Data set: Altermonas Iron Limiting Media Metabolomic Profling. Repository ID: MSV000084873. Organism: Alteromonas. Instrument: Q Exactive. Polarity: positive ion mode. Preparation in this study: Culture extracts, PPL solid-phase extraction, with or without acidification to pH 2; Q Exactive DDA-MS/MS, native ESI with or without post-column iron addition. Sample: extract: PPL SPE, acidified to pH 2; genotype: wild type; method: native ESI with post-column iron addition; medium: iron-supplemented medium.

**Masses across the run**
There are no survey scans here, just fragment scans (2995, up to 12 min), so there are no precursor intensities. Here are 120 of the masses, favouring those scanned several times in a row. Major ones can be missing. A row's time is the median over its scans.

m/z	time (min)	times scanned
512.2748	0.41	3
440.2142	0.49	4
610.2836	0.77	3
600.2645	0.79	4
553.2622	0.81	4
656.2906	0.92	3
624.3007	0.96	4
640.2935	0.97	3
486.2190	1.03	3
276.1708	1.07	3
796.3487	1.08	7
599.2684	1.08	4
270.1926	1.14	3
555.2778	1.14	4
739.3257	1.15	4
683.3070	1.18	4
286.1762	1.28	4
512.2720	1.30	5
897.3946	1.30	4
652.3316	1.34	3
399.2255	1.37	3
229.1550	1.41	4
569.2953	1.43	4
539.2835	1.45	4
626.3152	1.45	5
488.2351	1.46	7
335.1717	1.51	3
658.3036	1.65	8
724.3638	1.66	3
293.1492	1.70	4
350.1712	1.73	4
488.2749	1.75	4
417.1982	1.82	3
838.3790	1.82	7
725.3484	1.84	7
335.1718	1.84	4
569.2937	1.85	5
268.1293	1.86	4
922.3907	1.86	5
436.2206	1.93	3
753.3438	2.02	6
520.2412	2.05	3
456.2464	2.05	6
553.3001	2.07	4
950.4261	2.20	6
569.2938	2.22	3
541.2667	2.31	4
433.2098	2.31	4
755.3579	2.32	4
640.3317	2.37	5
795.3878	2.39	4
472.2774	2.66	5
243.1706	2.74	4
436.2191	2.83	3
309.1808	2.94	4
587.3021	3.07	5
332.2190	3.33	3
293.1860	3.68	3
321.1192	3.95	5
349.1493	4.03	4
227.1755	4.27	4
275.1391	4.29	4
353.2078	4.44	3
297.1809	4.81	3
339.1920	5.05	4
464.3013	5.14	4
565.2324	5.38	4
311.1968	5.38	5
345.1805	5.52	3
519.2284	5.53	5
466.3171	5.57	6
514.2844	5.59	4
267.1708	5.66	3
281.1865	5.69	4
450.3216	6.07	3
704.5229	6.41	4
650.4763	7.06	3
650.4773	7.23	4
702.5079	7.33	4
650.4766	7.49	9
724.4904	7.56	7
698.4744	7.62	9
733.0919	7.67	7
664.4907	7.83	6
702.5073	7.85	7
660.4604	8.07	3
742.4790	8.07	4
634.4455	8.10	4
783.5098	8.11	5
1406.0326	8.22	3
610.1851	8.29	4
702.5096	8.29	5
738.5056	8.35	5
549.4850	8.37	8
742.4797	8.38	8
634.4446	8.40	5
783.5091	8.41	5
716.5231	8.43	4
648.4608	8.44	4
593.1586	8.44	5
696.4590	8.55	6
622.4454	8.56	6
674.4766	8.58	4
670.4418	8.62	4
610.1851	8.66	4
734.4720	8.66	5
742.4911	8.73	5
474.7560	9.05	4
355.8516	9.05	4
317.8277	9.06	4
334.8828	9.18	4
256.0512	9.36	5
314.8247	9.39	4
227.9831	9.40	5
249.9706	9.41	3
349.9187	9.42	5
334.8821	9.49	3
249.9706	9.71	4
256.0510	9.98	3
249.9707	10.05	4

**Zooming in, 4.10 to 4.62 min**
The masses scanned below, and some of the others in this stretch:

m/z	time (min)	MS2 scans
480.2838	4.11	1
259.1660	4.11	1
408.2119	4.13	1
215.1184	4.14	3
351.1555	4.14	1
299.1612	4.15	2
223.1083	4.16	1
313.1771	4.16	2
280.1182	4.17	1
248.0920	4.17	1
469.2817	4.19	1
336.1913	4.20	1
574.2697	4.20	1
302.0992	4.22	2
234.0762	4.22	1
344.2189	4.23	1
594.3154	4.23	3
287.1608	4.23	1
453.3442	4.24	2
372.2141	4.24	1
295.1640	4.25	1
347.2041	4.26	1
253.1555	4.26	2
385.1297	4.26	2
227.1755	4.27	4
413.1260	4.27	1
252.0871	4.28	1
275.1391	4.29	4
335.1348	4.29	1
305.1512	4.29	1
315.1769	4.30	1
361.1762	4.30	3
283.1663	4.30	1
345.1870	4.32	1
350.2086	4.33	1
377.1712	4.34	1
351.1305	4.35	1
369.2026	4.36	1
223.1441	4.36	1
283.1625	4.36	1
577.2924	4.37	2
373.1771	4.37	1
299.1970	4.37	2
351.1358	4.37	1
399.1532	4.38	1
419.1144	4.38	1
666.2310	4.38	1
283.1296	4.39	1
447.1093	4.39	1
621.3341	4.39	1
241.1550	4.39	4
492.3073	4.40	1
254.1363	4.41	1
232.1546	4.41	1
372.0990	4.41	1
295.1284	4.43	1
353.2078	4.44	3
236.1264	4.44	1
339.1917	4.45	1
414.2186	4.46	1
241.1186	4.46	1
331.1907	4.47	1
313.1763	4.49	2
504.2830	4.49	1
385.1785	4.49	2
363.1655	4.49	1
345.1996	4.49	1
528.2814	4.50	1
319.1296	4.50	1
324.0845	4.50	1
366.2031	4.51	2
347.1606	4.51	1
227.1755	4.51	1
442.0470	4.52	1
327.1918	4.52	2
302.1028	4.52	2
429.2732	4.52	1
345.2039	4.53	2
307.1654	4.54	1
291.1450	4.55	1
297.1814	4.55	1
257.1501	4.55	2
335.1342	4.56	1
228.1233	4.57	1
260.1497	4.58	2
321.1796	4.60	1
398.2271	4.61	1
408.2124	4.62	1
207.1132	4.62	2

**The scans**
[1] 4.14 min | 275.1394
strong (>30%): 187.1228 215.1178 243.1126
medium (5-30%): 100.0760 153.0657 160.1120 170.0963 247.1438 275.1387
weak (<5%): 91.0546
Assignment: [M+H]+ of C15H18N2O3; a weak lead is Gallaecimonamide C, COC12CCCN1C(=O)C(Cc1ccccc1)NC2=O or something close to it. Estimated probability 0.51. Likely class: Carboxylic acids and derivatives.
Peaks:
  100.0760 = C5H10NO+ (loss of C10H9NO2)
  153.0657 = C7H9N2O2+ (loss of C8H10O)
  160.1120 = C11H14N+ (loss of C4H5NO3)
  170.0963 = C12H12N+ (loss of C3H7NO3)
  187.1228 = C12H15N2+ (loss of C3H4O3)
  215.1178 = C13H15N2O+ (loss of C2H4O2)
  243.1126 = C14H15N2O2+ (loss of CH4O)
  247.1438 = C14H19N2O2+ (loss of CO)
  275.1387 = C15H19N2O3+ (precursor)

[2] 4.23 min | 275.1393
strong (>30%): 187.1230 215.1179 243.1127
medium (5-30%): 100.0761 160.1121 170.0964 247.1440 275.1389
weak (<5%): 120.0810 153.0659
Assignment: [M+H]+ of C15H18N2O3; a weak lead is Gallaecimonamide C, COC12CCCN1C(=O)C(Cc1ccccc1)NC2=O or something close to it. Estimated probability 0.51. Likely class: Carboxylic acids and derivatives.
Peaks:
  100.0761 = C5H10NO+ (loss of C10H9NO2)
  153.0659 = C7H9N2O2+ (loss of C8H10O)
  160.1121 = C11H14N+ (loss of C4H5NO3)
  170.0964 = C12H12N+ (loss of C3H7NO3)
  187.1230 = C12H15N2+ (loss of C3H4O3)
  215.1179 = C13H15N2O+ (loss of C2H4O2)
  243.1127 = C14H15N2O2+ (loss of CH4O)
  247.1440 = C14H19N2O2+ (loss of CO)
  275.1389 = C15H19N2O3+ (precursor)

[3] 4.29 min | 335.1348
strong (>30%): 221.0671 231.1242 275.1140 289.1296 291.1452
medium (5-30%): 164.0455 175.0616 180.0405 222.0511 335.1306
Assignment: Best ion formula, uncertain: C15H19N4O5+. Estimated probability 0.63.
Peaks:
  164.0455 = C7H6N3O2+ (loss of C8H13NO3)
  175.0616 = C8H7N4O+ (loss of C7H12O4)
  180.0405 = C7H6N3O3+ (loss of C8H13NO2)
  221.0671 = C9H9N4O3+ (loss of C6H10O2)
  222.0511 = C9H8N3O4+ (loss of C6H11NO)
  231.1242 = C12H15N4O+ (loss of C3H4O4)
  275.1140 = C13H15N4O3+ (loss of C2H4O2)
  289.1296 = C14H17N4O3+ (loss of CH2O2)
  291.1452 = C14H19N4O3+ (loss of CO2)

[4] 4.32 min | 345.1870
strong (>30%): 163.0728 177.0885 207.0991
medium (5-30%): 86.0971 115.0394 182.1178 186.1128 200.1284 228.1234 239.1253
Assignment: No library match. No formula scored well. Fragments with one fitting formula: 115.0394 C5H7O3+, 86.0971 C5H12N+.

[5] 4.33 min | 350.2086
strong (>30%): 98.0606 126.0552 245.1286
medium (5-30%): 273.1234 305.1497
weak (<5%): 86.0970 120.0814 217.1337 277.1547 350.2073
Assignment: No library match. Ranked ion formulas (unconfirmed): C18H28N3O4+ 0.36. Precursor loses C2H7N to 305.1497. Fragments with one fitting formula: 126.0552 C6H8NO2+, 98.0606 C5H8NO+.

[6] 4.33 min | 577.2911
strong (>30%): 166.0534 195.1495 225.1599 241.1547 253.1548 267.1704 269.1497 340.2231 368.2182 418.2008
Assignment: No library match. No formula scored well.

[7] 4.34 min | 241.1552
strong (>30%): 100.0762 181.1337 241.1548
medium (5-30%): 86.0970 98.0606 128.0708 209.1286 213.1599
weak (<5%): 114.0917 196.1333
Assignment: Likely formula C12H20N2O3 ([M+H]+, ion C12H21N2O3+). Estimated probability 0.86. Likely class: Carboxylic acids and derivatives.
Ranked candidates for C12H20N2O3 [M+H]+:
  Gallaecimonamide B, COC12CCCN1C(=O)C(CC(C)C)NC2=O, p=21%
  Methylcordysinin A, COC1CCC2C(=O)NC(CC(C)C)C(=O)N12, p=13%
  other, p=66%
Peaks:
  86.0970 = C5H12N+ (loss of C7H9NO3)
  98.0606 = C5H8NO+ (loss of C7H13NO2)
  100.0762 = C5H10NO+ (loss of C7H11NO2)
  114.0917 = C6H12NO+ (loss of C6H9NO2)
  128.0708 = C6H10NO2+ (loss of C6H11NO)
  181.1337 = C10H17N2O+ (loss of C2H4O2)
  196.1333 = C11H18NO2+ (loss of CH3NO)
  209.1286 = C11H17N2O2+ (loss of CH4O)
  213.1599 = C11H21N2O2+ (loss of CO)
  241.1548 = C12H21N2O3+ (precursor)

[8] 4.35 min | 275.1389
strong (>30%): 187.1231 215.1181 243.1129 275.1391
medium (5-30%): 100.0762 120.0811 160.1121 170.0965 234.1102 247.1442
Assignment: [M+H]+ of C15H18N2O3; a weak lead is Gallaecimonamide C, COC12CCCN1C(=O)C(Cc1ccccc1)NC2=O or something close to it. Estimated probability 0.51. Likely class: Carboxylic acids and derivatives.
Peaks:
  100.0762 = C5H10NO+ (loss of C10H9NO2)
  120.0811 = C8H10N+ (loss of C7H9NO3)
  160.1121 = C11H14N+ (loss of C4H5NO3)
  170.0965 = C12H12N+ (loss of C3H7NO3)
  187.1231 = C12H15N2+ (loss of C3H4O3)
  215.1181 = C13H15N2O+ (loss of C2H4O2)
  243.1129 = C14H15N2O2+ (loss of CH4O)
  247.1442 = C14H19N2O2+ (loss of CO)
  275.1391 = C15H19N2O3+ (precursor)

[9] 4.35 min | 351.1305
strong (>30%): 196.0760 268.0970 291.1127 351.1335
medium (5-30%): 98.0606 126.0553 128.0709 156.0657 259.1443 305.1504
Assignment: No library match. No formula scored well. Fragments with one fitting formula: 156.0657 C7H10NO3+, 128.0709 C6H10NO2+, 126.0553 C6H8NO2+, 98.0606 C5H8NO+.

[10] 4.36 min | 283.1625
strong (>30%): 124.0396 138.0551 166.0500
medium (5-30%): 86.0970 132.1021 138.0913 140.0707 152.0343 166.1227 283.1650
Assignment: Likely formula C14H22N2O4 ([M+H]+, ion C14H23N2O4+). Estimated probability 0.76.
Peaks:
  86.0970 = C5H12N+ (loss of C9H11NO4)
  124.0396 = C6H6NO2+ (loss of C8H17NO2)
  132.1021 = C6H14NO2+ (loss of C8H9NO2)
  138.0551 = C7H8NO2+ (loss of C7H15NO2)
  138.0913 = C8H12NO+ (loss of C6H11NO3)
  140.0707 = C7H10NO2+ (loss of C7H13NO2)
  152.0343 = C7H6NO3+ (loss of C7H17NO)
  166.0500 = C8H8NO3+ (loss of C6H15NO)
  166.1227 = C10H16NO+ (loss of C4H7NO3)
  283.1650 = C14H23N2O4+ (precursor)

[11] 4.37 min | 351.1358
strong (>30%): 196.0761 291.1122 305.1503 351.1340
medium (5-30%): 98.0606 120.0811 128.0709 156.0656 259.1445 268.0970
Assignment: Likely formula C20H18N2O4 ([M+H]+, ion C20H19N2O4+). This scan alone may not settle the call. Estimated probability 0.76.
Peaks:
  98.0606 = C5H8NO+
  120.0811 = C8H10N+
  128.0709 = C6H10NO2+
  156.0656 = C7H10NO3+ (loss of C13H9NO)
  196.0761 = C13H10NO+ (loss of C7H9NO3)
  268.0970 = C16H14NO3+ (loss of C4H5NO)
  291.1122 = C18H15N2O2+ (loss of C2H4O2)
  351.1340 = C20H19N2O4+ (precursor)

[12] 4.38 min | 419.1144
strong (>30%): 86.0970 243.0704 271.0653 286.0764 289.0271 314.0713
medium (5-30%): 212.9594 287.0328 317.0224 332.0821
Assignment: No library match. No formula scored well. Fragments with one fitting formula: 86.0970 C5H12N+.

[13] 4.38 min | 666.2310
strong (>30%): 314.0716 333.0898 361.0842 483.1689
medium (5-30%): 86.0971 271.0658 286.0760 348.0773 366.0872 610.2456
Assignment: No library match. No formula scored well. Fragments with one fitting formula: 86.0971 C5H12N+.

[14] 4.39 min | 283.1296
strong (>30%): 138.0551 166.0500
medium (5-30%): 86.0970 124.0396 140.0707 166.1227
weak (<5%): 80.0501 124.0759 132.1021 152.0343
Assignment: Likely formula C13H18N2O5 ([M+H]+, ion C13H19N2O5+). Estimated probability 0.75. Likely class: Carboxylic acids and derivatives.
Peaks:
  80.0501 = C5H6N+
  86.0970 = C5H12N+ (loss of C8H7NO5)
  124.0396 = C6H6NO2+ (loss of C7H13NO3)
  124.0759 = C7H10NO+ (loss of C6H9NO4)
  132.1021 = C6H14NO2+ (loss of C7H5NO3)
  138.0551 = C7H8NO2+ (loss of C6H11NO3)
  140.0707 = C7H10NO2+ (loss of C6H9NO3)
  152.0343 = C7H6NO3+ (loss of C6H13NO2)
  166.0500 = C8H8NO3+ (loss of C5H11NO2)
  166.1227 = C10H16NO+ (loss of C3H3NO4)

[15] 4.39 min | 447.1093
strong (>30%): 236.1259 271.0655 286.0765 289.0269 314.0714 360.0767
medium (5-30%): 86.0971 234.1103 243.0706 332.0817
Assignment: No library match. No formula scored well. Fragments with one fitting formula: 86.0971 C5H12N+.

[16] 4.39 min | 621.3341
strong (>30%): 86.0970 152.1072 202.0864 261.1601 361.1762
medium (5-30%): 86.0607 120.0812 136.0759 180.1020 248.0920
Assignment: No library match. No formula scored well. Fragments with one fitting formula: 152.1072 C9H14NO+, 136.0759 C8H10NO+, 120.0812 C8H10N+, 86.0970 C5H12N+, 86.0607 C4H8NO+.

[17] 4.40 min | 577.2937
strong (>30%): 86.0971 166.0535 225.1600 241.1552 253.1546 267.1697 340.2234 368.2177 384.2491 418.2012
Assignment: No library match. No formula scored well. Fragments with one fitting formula: 86.0971 C5H12N+.

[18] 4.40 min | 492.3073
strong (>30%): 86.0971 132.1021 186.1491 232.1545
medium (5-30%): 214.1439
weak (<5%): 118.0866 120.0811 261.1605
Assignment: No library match. Ranked ion formulas (unconfirmed): C26H42N3O6+ 0.57; C24H47NO7P+ 0.09. The first would be C26H41N3O6 as [M+H]+. Under C26H42N3O6+: fragments: 232.1545 C11H22NO4+, 214.1439 C11H20NO3+, 186.1491 C10H20NO2+, 132.1021 C6H14NO2+, 86.0971 C5H12N+.

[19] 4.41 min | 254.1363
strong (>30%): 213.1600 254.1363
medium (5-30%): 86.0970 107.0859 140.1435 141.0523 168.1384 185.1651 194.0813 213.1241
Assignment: Best ion formula, uncertain: C11H21NNaO4+. Much of the strong signal is not assigned to this ion.

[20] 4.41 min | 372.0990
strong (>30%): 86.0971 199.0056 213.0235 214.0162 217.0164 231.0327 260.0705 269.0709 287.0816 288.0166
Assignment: Reads as iron adduct ion (FeC14H24N2O6+). Estimated probability 0.73.

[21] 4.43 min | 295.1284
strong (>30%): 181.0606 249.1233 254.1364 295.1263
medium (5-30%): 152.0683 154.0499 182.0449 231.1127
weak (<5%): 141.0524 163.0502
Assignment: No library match. No formula scored well. Precursor loses CH2O2 to 249.1233, CH2O2 + H2O to 231.1127. Fragments with one fitting formula: 154.0499 C7H8NO3+.

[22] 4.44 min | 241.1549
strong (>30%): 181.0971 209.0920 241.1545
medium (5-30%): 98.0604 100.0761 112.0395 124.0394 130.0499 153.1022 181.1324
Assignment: Likely formula C12H20N2O3 ([M+H]+, ion C12H21N2O3+). Estimated probability 0.79. Likely class: Carboxylic acids and derivatives. This scan alone may not settle the call.
Ranked candidates for C12H20N2O3 [M+H]+:
  Gallaecimonamide B, COC12CCCN1C(=O)C(CC(C)C)NC2=O, p=19%
  Methylcordysinin A, COC1CCC2C(=O)NC(CC(C)C)C(=O)N12, p=12%
  other, p=69%
Peaks:
  98.0604 = C5H8NO+ (loss of C7H13NO2)
  100.0761 = C5H10NO+ (loss of C7H11NO2)
  112.0395 = C5H6NO2+ (loss of C7H15NO)
  124.0394 = C6H6NO2+ (loss of C6H15NO)
  130.0499 = C5H8NO3+ (loss of C7H13N)
  153.1022 = C8H13N2O+ (loss of C4H8O2)
  181.0971 = C9H13N2O2+ (loss of C3H8O)
  241.1545 = C12H21N2O3+ (precursor)

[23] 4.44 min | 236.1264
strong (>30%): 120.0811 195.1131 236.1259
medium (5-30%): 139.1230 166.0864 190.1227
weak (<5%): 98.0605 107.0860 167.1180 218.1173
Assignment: Best ion formula, uncertain: C11H19NNaO3+. Another ion of the same compound would help confirm this.

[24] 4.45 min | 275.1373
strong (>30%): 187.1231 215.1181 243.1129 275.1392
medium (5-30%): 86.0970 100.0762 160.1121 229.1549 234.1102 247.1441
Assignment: Best ion formula, uncertain: C13H20N2NaO3+. Another ion of the same compound would help confirm this. Estimated probability 0.84.
Peaks:
  86.0970 = C5H12N+ (loss of C8H8NNaO3)
  100.0762 = C5H10NO+ (loss of C8H10NNaO2)
  160.1121 = C11H14N+ (loss of C2H6NNaO3)
  187.1231 = C12H15N2+
  215.1181 = C13H15N2O+
  234.1102 = C11H17NNaO3+ (loss of C2H3N)
  275.1392 = C13H20N2NaO3+ (precursor)

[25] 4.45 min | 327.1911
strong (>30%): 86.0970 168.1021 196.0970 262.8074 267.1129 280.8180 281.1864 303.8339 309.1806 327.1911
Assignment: Likely formula C16H26N2O5 ([M+H]+, ion C16H27N2O5+). This scan alone may not settle the call. Estimated probability 0.73.
Peaks:
  86.0970 = C5H12N+
  168.1021 = C9H14NO2+ (loss of C7H13NO3)
  196.0970 = C10H14NO3+ (loss of C6H13NO2)
  281.1864 = C15H25N2O3+ (loss of CH2O2)
  309.1806 = C16H25N2O4+ (loss of H2O)
  327.1911 = C16H27N2O5+ (precursor)

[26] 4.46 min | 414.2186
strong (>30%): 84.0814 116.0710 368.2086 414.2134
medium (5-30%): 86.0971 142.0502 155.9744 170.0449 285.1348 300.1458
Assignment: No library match. No formula scored well. Fragments with one fitting formula: 142.0502 C6H8NO3+, 116.0710 C5H10NO2+, 86.0971 C5H12N+, 84.0814 C5H10N+.

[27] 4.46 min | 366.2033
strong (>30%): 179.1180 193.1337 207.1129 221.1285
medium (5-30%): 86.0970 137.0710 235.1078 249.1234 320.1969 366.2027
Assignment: Best ion formula, uncertain: C18H28N3O5+. Estimated probability 0.51.
Peaks:
  86.0970 = C5H12N+
  137.0710 = C7H9N2O+
  179.1180 = C10H15N2O+ (loss of C8H13NO4)
  193.1337 = C11H17N2O+ (loss of C7H11NO4)
  207.1129 = C11H15N2O2+ (loss of C7H13NO3)
  221.1285 = C12H17N2O2+ (loss of C6H11NO3)
  235.1078 = C12H15N2O3+ (loss of C6H13NO2)
  249.1234 = C13H17N2O3+ (loss of C5H11NO2)
  320.1969 = C17H26N3O3+ (loss of CH2O2)
  366.2027 = C18H28N3O5+ (precursor)

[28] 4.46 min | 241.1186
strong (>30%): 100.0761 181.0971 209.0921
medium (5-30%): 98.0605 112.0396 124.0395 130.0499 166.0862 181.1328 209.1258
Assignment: Likely formula C11H16N2O4 ([M+H]+, ion C11H17N2O4+). Estimated probability 0.82.
Peaks:
  98.0605 = C5H8NO+ (loss of C6H9NO3)
  100.0761 = C5H10NO+ (loss of C6H7NO3)
  112.0396 = C5H6NO2+ (loss of C6H11NO2)
  124.0395 = C6H6NO2+ (loss of C5H11NO2)
  130.0499 = C5H8NO3+ (loss of C6H9NO)
  166.0862 = C9H12NO2+ (loss of C2H5NO2)
  181.0971 = C9H13N2O2+ (loss of C2H4O2)
  209.0921 = C10H13N2O3+ (loss of CH4O)

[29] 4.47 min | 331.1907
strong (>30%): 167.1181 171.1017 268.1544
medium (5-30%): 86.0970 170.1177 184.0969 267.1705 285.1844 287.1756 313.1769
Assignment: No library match. No formula scored well. Fragments with one fitting formula: 171.1017 C9H15O3+, 170.1177 C9H16NO2+, 167.1181 C9H15N2O+, 86.0970 C5H12N+.

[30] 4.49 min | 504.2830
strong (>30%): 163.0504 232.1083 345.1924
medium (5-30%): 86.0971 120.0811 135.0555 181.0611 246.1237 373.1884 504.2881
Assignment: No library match. No formula scored well. Fragments with one fitting formula: 120.0811 C8H10N+, 86.0971 C5H12N+.

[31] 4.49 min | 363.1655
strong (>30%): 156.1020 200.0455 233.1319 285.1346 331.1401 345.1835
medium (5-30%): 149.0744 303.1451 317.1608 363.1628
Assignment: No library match. No formula scored well. Precursor loses CH4O to 331.1401, CH2O2 to 317.1608, C2H4O2 to 303.1451. Fragments with one fitting formula: 156.1020 C8H14NO2+.

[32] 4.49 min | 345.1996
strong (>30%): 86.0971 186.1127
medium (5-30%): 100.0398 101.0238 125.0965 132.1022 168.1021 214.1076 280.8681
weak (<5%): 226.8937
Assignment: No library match. No formula scored well. Fragments with one fitting formula: 132.1022 C6H14NO2+, 125.0965 C8H13O+, 101.0238 C4H5O3+, 100.0398 C4H6NO2+, 86.0971 C5H12N+.

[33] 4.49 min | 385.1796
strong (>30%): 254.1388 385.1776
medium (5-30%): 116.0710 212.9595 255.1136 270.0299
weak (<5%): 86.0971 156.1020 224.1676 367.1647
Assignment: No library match. Ranked ion formulas (unconfirmed): C18H29N2O5S+ 0.26. Fragments with one fitting formula: 156.1020 C8H14NO2+, 116.0710 C5H10NO2+, 86.0971 C5H12N+.

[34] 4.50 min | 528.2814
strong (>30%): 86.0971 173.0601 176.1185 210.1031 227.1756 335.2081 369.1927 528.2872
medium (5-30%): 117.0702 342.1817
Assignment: Likely formula C27H37N5O6 ([M+H]+, ion C27H38N5O6+). Estimated probability 0.81.
Peaks:
  86.0971 = C5H12N+
  117.0702 = C9H9+
  173.0601 = C11H9O2+
  176.1185 = C10H14N3+
  210.1031 = C13H12N3+
  227.1756 = C12H23N2O2+
  335.2081 = C17H27N4O3+ (loss of C10H11NO3)
  342.1817 = C19H24N3O3+ (loss of C8H14N2O3)
  369.1927 = C20H25N4O3+ (loss of C7H13NO3)
  528.2872 = C27H38N5O6+ (precursor)

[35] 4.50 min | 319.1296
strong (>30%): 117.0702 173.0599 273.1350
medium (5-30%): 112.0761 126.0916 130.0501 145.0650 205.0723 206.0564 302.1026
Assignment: Best ion formula, uncertain: C16H19N2O5+. Another ion of the same compound would help confirm this. Estimated probability 0.78.
Peaks:
  112.0761 = C6H10NO+
  117.0702 = C9H9+
  126.0916 = C7H12NO+ (loss of C9H7NO4)
  130.0501 = C5H8NO3+ (loss of C11H11NO2)
  145.0650 = C10H9O+ (loss of C6H10N2O4)
  173.0599 = C11H9O2+ (loss of C5H10N2O3)
  302.1026 = C16H16NO5+ (loss of NH3)

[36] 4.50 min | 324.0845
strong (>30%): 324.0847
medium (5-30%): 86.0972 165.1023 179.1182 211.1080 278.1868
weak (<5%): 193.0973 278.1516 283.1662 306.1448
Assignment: Composition C16H15NNaO5+; not identified further. Another ion of the same compound would help confirm this.

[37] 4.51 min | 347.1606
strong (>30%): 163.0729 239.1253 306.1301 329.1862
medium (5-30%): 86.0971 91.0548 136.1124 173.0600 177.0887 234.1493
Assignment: Best ion formula, uncertain: C18H23N2O5+. This scan alone may not settle the call.

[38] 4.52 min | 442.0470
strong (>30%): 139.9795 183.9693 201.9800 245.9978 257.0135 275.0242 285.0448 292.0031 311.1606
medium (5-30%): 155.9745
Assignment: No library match. No formula scored well.

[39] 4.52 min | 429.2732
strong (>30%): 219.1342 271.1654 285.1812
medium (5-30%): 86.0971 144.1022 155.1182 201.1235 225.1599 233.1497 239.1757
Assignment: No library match. No formula scored well. Fragments with one fitting formula: 155.1182 C8H15N2O+, 144.1022 C7H14NO2+, 86.0971 C5H12N+.

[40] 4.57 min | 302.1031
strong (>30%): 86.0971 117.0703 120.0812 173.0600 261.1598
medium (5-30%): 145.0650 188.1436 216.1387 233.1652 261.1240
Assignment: Composition C16H16NO5+; not identified further. Estimated probability 0.94.
Peaks:
  117.0703 = C9H9+ (loss of C7H7NO5)
  120.0812 = C8H10N+ (loss of C8H6O5)
  145.0650 = C10H9O+ (loss of C6H7NO4)
  173.0600 = C11H9O2+ (loss of C5H7NO3)

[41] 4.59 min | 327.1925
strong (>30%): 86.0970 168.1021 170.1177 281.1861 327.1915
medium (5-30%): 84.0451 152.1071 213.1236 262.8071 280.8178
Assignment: Likely formula C16H26N2O5 ([M+H]+, ion C16H27N2O5+). Estimated probability 0.90. Likely class: Carboxylic acids and derivatives.
Peaks:
  84.0451 = C4H6NO+
  86.0970 = C5H12N+
  152.1071 = C9H14NO+ (loss of C7H13NO4)
  168.1021 = C9H14NO2+ (loss of C7H13NO3)
  170.1177 = C9H16NO2+ (loss of C7H11NO3)
  213.1236 = C10H17N2O3+ (loss of C6H10O2)
  281.1861 = C15H25N2O3+ (loss of CH2O2)
  327.1915 = C16H27N2O5+ (precursor)

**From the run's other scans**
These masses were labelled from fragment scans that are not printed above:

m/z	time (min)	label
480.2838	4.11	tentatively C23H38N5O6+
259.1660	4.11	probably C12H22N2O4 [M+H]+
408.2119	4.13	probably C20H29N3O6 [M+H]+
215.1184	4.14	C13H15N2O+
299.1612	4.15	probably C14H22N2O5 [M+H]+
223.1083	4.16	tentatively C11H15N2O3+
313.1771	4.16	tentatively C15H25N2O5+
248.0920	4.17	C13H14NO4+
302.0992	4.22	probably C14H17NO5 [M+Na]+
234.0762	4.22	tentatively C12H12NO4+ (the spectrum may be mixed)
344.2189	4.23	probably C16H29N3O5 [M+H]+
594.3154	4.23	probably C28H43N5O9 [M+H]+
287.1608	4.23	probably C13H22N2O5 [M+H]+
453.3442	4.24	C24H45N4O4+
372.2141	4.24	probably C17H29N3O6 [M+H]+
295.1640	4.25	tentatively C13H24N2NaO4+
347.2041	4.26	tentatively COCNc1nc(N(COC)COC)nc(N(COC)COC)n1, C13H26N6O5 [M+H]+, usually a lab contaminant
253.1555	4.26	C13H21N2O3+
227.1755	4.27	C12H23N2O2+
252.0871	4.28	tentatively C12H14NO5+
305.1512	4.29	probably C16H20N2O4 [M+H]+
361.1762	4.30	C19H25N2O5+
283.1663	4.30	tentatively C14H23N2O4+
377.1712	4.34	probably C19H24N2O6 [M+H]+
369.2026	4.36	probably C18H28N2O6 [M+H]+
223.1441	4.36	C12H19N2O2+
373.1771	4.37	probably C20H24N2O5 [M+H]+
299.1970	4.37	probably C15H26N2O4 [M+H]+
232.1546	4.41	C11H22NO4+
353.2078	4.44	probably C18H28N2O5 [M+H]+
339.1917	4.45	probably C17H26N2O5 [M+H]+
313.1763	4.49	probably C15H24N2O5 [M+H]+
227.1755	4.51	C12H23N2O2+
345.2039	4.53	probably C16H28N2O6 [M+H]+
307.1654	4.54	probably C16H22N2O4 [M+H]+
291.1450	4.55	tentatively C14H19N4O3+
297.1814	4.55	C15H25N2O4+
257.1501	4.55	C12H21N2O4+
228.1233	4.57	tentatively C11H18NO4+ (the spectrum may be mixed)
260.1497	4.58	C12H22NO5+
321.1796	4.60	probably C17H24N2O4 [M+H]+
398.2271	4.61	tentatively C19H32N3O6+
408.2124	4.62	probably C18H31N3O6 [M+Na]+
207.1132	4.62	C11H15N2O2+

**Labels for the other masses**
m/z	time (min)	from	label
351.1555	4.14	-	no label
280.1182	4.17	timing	probably [M+H]+ of the molecule that gives 302.0992 (C14H17NO5)
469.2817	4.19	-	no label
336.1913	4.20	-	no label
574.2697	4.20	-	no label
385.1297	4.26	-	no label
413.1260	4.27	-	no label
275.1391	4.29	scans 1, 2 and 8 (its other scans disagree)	tentatively Gallaecimonamide C or an isomer, C15H18N2O3 [M+H]+
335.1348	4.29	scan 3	tentatively C15H19N4O5+
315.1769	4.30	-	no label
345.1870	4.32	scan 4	no label
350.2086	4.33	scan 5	no label
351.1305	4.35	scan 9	no label
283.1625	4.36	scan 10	probably C14H22N2O4 [M+H]+
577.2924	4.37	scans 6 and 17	no label
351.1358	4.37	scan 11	probably C20H18N2O4 [M+H]+
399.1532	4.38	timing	probably [M+Na]+ of the molecule that gives 377.1712 (C19H24N2O6)
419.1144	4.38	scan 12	no label
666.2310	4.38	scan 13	no label
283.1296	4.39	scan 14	probably C13H18N2O5 [M+H]+
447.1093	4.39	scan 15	no label
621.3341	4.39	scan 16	no label
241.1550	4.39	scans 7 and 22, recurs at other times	probably C12H20N2O3 [M+H]+ (perhaps background, or a peak's tail)
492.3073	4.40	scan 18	no label
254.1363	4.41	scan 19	tentatively C11H21NNaO4+ (the spectrum may be mixed)
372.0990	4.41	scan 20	probably an iron adduct ion
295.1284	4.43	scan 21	no label
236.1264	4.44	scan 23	tentatively C11H19NNaO3+
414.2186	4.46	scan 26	no label
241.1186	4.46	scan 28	probably C11H16N2O4 [M+H]+
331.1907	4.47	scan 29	no label
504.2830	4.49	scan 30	no label
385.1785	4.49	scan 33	no label
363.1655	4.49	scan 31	no label
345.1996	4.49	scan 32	no label
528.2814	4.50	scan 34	probably C27H37N5O6 [M+H]+
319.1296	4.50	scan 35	tentatively C16H19N2O5+
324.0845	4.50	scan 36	probably C16H15NNaO5+
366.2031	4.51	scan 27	tentatively C18H28N3O5+
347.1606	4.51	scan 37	tentatively C18H23N2O5+
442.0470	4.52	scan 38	no label
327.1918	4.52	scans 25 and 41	probably C16H26N2O5 [M+H]+
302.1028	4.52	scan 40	C16H16NO5+
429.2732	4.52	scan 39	no label
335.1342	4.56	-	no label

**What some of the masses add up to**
- At 4.22 min, 2 masses probably come from one molecule, C14H17NO5: 302.0992 [M+Na]+ and 280.1182 [M+H]+.
- At 4.34 min, 2 masses probably come from one molecule, C19H24N2O6: 377.1712 [M+H]+ and 399.1532 [M+Na]+.